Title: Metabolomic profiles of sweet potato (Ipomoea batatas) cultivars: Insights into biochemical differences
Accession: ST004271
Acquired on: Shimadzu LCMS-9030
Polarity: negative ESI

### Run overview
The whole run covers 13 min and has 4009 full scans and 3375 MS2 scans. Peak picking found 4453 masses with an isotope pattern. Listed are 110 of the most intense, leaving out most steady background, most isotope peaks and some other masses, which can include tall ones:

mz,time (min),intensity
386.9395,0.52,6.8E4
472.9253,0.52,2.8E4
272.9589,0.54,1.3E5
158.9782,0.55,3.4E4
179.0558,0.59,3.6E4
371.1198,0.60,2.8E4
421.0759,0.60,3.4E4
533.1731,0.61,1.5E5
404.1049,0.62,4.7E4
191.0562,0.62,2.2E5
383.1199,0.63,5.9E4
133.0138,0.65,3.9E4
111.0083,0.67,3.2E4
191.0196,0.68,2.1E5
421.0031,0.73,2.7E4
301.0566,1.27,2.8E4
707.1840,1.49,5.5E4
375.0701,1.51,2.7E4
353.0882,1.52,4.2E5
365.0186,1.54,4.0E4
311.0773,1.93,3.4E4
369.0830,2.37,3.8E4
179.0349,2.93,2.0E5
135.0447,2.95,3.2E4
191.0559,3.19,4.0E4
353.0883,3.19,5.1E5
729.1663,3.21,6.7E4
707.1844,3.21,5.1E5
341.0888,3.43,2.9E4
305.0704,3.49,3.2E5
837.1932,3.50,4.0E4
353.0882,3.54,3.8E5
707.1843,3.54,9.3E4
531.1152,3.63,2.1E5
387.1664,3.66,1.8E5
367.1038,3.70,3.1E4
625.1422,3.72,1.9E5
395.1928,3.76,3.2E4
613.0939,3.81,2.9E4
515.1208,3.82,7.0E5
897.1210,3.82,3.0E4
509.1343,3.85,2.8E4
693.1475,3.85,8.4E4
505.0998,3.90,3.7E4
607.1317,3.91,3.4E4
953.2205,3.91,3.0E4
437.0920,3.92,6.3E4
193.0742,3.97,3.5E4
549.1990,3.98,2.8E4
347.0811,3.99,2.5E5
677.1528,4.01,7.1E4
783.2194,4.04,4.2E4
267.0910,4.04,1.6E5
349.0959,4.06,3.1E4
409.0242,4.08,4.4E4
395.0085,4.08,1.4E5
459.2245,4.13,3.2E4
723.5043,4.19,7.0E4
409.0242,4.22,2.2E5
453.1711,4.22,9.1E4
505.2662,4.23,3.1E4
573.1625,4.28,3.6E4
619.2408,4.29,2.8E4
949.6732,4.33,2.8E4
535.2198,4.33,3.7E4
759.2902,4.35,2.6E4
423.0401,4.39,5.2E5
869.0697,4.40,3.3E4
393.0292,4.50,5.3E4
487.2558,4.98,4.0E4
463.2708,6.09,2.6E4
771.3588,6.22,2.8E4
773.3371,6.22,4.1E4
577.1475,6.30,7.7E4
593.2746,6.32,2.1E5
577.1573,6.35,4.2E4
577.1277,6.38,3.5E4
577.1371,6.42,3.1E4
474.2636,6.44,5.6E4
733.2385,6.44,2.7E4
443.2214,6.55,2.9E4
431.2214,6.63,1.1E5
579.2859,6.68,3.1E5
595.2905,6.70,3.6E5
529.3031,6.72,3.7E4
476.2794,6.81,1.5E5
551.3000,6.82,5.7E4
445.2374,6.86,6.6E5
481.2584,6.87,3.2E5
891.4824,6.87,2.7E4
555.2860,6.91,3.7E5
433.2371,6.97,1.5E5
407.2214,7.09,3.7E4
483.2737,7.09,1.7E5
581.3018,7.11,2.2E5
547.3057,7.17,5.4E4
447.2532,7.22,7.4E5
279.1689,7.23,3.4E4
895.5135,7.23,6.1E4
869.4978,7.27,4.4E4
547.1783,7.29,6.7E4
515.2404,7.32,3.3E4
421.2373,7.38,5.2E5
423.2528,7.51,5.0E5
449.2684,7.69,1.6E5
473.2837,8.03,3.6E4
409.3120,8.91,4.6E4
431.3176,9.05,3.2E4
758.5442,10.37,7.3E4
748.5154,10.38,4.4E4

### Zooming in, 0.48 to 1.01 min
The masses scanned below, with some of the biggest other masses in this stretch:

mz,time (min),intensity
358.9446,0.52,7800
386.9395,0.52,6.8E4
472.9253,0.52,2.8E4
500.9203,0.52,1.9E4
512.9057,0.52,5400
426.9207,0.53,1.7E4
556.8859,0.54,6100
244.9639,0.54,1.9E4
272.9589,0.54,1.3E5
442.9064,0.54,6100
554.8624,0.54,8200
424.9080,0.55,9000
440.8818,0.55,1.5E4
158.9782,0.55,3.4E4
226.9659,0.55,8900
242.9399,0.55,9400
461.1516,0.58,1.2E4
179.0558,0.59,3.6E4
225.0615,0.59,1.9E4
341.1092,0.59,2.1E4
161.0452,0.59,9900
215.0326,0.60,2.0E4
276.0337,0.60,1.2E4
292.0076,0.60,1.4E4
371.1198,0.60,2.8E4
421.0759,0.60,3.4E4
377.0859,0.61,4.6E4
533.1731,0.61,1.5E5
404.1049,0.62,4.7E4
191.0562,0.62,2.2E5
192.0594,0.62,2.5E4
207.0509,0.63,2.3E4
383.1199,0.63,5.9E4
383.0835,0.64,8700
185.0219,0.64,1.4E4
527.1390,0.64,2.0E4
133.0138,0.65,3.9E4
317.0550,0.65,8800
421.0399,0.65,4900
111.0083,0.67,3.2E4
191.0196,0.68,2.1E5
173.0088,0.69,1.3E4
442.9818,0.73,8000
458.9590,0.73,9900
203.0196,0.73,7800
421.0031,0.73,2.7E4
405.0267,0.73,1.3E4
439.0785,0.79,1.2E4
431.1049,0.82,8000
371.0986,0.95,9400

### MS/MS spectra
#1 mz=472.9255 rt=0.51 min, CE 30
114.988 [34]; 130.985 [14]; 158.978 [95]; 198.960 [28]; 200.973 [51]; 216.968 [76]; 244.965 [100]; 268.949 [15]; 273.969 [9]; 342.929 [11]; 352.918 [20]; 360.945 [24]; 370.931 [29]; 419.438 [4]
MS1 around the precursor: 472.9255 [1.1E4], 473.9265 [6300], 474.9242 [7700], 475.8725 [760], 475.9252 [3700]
Reads as inorganic or metal-containing ion. Estimated probability 0.80.

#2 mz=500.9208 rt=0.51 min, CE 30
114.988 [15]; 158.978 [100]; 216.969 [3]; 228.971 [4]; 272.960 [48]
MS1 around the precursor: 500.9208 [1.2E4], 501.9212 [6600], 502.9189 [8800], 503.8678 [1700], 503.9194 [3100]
Reads as inorganic or metal-containing ion. Estimated probability 0.80.

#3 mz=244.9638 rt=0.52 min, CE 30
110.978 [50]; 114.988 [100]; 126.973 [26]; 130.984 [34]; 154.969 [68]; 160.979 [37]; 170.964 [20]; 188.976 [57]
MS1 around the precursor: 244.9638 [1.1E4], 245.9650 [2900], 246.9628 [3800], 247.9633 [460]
Reads as inorganic or metal-containing ion. Estimated probability 0.80.

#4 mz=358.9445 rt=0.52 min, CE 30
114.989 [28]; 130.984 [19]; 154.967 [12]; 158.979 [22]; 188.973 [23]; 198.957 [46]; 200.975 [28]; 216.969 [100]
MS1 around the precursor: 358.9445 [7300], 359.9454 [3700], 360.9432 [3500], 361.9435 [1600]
Reads as inorganic or metal-containing ion. Estimated probability 0.80.

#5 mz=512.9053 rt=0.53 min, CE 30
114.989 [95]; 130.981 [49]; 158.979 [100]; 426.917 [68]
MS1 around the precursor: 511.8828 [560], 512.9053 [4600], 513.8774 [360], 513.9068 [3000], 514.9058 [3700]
Reads as inorganic or metal-containing ion. Estimated probability 0.80.

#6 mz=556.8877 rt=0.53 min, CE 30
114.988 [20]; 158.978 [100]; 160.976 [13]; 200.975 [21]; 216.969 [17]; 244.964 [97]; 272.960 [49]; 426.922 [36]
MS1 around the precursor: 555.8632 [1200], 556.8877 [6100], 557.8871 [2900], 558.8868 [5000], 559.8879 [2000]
Reads as inorganic or metal-containing ion. Estimated probability 0.80.

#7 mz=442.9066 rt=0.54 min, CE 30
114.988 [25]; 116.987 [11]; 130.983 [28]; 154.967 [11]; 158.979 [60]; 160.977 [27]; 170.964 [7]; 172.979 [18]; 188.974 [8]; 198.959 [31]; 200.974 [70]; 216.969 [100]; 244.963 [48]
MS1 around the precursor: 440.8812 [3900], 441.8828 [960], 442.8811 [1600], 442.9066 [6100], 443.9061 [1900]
Reads as inorganic or metal-containing ion. Estimated probability 0.80.

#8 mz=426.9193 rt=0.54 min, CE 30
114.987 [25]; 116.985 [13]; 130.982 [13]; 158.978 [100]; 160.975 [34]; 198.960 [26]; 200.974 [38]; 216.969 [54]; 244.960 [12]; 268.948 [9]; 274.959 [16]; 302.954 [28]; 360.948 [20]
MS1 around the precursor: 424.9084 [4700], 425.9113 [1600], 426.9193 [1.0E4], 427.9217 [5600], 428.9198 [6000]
Reads as inorganic or metal-containing ion. Estimated probability 0.80.

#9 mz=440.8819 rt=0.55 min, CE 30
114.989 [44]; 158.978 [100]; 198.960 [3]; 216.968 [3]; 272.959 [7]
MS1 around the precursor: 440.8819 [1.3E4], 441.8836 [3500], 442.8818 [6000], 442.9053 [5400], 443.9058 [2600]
Reads as inorganic or metal-containing ion. A better scan would help confirm this. Estimated probability 0.78.

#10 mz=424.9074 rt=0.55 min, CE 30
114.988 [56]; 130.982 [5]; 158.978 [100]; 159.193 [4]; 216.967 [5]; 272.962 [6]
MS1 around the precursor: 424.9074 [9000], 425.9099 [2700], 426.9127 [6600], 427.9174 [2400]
Reads as inorganic or metal-containing ion. Estimated probability 0.80.

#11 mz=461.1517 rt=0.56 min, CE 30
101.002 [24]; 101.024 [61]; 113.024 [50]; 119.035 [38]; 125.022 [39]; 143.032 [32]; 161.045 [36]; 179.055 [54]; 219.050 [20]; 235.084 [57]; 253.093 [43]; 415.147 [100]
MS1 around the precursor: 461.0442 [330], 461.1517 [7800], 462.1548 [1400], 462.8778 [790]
The ion is C16H29O15-.

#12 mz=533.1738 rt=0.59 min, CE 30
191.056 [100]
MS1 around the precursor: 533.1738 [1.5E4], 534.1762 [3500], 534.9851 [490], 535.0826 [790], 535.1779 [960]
Ion formula probably C19H33O17-. A better scan would help confirm this. Estimated probability 0.72.
Peaks:
m/z 191.056 C7H11O6-

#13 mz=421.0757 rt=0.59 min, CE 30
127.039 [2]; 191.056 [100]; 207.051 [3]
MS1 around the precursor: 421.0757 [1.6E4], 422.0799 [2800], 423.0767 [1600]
Ion formula probably C17H18NaO11-. This ion alone may not settle the call. Estimated probability 0.80.
Peaks:
m/z 191.056 C7H11O6-

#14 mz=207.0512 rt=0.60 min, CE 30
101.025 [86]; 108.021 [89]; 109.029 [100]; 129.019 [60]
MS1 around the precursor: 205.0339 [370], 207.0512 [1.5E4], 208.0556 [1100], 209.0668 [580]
The ion is C7H11O7-. A better scan would help confirm this. Estimated probability 0.92.
Peaks:
m/z 129.019 C5H5O4- loss of C2H6O3
m/z 109.029 C6H5O2-
m/z 108.021 C6H4O2-•
m/z 101.025 C4H5O3- loss of C3H6O4

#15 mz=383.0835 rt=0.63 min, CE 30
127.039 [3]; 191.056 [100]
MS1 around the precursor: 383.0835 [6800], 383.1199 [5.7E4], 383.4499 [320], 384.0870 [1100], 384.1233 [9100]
Ion formula probably C13H19O13-. Estimated probability 0.65. The spectrum may be mixed.
Peaks:
m/z 191.056 C7H11O6- loss of C6H8O7

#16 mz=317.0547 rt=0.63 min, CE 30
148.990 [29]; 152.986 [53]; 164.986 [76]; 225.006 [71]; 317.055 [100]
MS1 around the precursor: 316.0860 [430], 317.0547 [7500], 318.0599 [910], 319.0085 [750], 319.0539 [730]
Likely formula C9H18O10S ([M-H]-, ion C9H17O10S-). Estimated probability 0.73.
Peaks:
m/z 317.055 C9H17O10S- (precursor)
m/z 225.006 C6H9O7S- loss of C3H8O3
m/z 164.986 C4H5O5S- loss of C5H12O5
m/z 152.986 C3H5O5S- loss of C6H12O5
m/z 148.990 C4H5O4S- loss of C5H12O6
Possible structures for C9H18O10S [M-H]- (probability):
O=S(=O)(O)CC1OC(OCC(O)CO)C(O)C(O)C1O (0.35)
O=S(=O)(O)CC1OC(OC(CO)CO)C(O)C(O)C1O (0.25)
none of these (0.40)

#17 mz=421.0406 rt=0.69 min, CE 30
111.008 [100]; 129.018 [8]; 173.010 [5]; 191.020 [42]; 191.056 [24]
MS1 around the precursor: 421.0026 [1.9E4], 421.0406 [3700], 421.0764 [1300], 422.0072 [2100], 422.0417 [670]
Low-mass fragments fit 111.008 C5H3O3-. Tentative formulas, best first: C12H14N4O11P- 0.30. The spectrum may be mixed.

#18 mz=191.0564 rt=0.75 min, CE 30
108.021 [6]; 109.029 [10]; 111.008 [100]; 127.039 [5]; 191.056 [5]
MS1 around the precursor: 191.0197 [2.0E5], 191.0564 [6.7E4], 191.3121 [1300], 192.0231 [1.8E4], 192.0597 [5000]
Appears at about the same time as scan 12, whose fragments include this mass, so it may be a piece formed before the scan. Going by this scan only: Tentatively Quinic acid, O=C(O)C1(O)CC(O)C(O)C(O)C1 (C7H12O6, [M-H]-). Estimated probability 0.56. The spectrum may be mixed.
Peaks:
m/z 191.056 C7H11O6- (precursor)
m/z 127.039 C6H7O3- loss of CH2O2 + H2O
m/z 111.008 C5H3O3-
m/z 109.029 C6H5O2-
Possible structures for C7H12O6 [M-H]- (probability):
Quinic acid, O=C(O)C1(O)CC(O)C(O)C(O)C1 (0.56)
none of these (0.44)

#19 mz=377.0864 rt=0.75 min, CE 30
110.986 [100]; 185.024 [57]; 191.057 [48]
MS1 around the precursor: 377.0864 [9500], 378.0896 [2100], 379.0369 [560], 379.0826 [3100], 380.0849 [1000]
Ion formula probably C11H22O12P-. A better scan would help confirm this. Estimated probability 0.70.
Peaks:
m/z 110.986 CH4O4P-

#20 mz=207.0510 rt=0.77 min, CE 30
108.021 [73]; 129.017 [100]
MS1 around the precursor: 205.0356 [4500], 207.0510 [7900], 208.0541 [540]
The ion is C7H11O7-. Possibly formed in the source. Some main peaks are unassigned, so the spectrum may be mixed.

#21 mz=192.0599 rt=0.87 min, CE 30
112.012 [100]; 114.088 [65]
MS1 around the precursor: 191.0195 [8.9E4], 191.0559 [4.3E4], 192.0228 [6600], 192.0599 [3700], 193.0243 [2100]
The ion is C7H11O6-. What was isolated is the M+1 isotope of that ion. The spectrum may be mixed.

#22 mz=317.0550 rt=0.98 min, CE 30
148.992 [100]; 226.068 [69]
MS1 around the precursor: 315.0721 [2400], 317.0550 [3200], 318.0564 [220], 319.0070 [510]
Likely formula C9H18O10S ([M-H]-, ion C9H17O10S-). A better scan would help confirm this. Estimated probability 0.75.
Peaks:
m/z 148.992 C4H5O4S- loss of C5H12O6
Possible structures for C9H18O10S [M-H]- (probability):
O=S(=O)(O)CC1OC(OCC(O)CO)C(O)C(O)C1O (0.30)
O=S(=O)(O)CC1OC(OC(CO)CO)C(O)C(O)C1O (0.17)
O=S(=O)(O)CC1OC(C(O)C(O)CO)C(O)C(O)C1O (0.04)
none of these (0.49)

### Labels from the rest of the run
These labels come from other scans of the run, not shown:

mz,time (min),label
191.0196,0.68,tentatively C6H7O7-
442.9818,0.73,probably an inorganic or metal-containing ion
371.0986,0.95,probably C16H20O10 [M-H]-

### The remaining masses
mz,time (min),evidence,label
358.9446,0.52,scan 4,probably an inorganic or metal-containing ion
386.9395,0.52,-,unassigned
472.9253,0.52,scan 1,probably an inorganic or metal-containing ion
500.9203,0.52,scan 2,probably an inorganic or metal-containing ion
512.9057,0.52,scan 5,probably an inorganic or metal-containing ion
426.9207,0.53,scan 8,probably an inorganic or metal-containing ion
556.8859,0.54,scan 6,probably an inorganic or metal-containing ion
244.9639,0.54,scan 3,probably an inorganic or metal-containing ion
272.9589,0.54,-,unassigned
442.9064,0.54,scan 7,probably an inorganic or metal-containing ion
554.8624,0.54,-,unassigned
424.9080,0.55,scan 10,probably an inorganic or metal-containing ion
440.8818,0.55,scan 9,probably an inorganic or metal-containing ion
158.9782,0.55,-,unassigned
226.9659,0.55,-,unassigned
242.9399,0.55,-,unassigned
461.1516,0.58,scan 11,probably C16H29O15-
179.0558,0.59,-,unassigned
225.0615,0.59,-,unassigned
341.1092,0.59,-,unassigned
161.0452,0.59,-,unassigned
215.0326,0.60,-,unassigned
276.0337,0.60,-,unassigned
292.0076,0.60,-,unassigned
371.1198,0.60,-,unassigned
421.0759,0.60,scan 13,tentatively C17H18NaO11-
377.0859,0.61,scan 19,tentatively C11H22O12P-
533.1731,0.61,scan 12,tentatively C19H33O17-
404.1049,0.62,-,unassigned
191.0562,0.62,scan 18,"tentatively Quinic acid, C7H12O6 [M-H]- (the spectrum may be mixed)"
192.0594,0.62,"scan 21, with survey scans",probably an isotope peak of 191.0562
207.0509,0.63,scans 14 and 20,probably C7H11O7-
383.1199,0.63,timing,probably [2M-H]- of the molecule that gives 191.0562 (tentatively Quinic acid)
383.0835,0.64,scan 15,tentatively C13H19O13- (the spectrum may be mixed)
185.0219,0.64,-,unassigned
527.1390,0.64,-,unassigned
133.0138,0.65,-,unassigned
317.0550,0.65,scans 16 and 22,probably C9H18O10S [M-H]-
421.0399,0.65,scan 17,unassigned
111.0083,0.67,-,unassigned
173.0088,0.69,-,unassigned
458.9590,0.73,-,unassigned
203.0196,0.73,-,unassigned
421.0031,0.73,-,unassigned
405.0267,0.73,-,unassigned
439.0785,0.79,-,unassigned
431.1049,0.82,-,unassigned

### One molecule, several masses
- At 0.62 min, 2 masses probably come from one molecule, tentatively Quinic acid (C7H12O6): 191.0562 [M-H]- and 383.1199 [2M-H]-.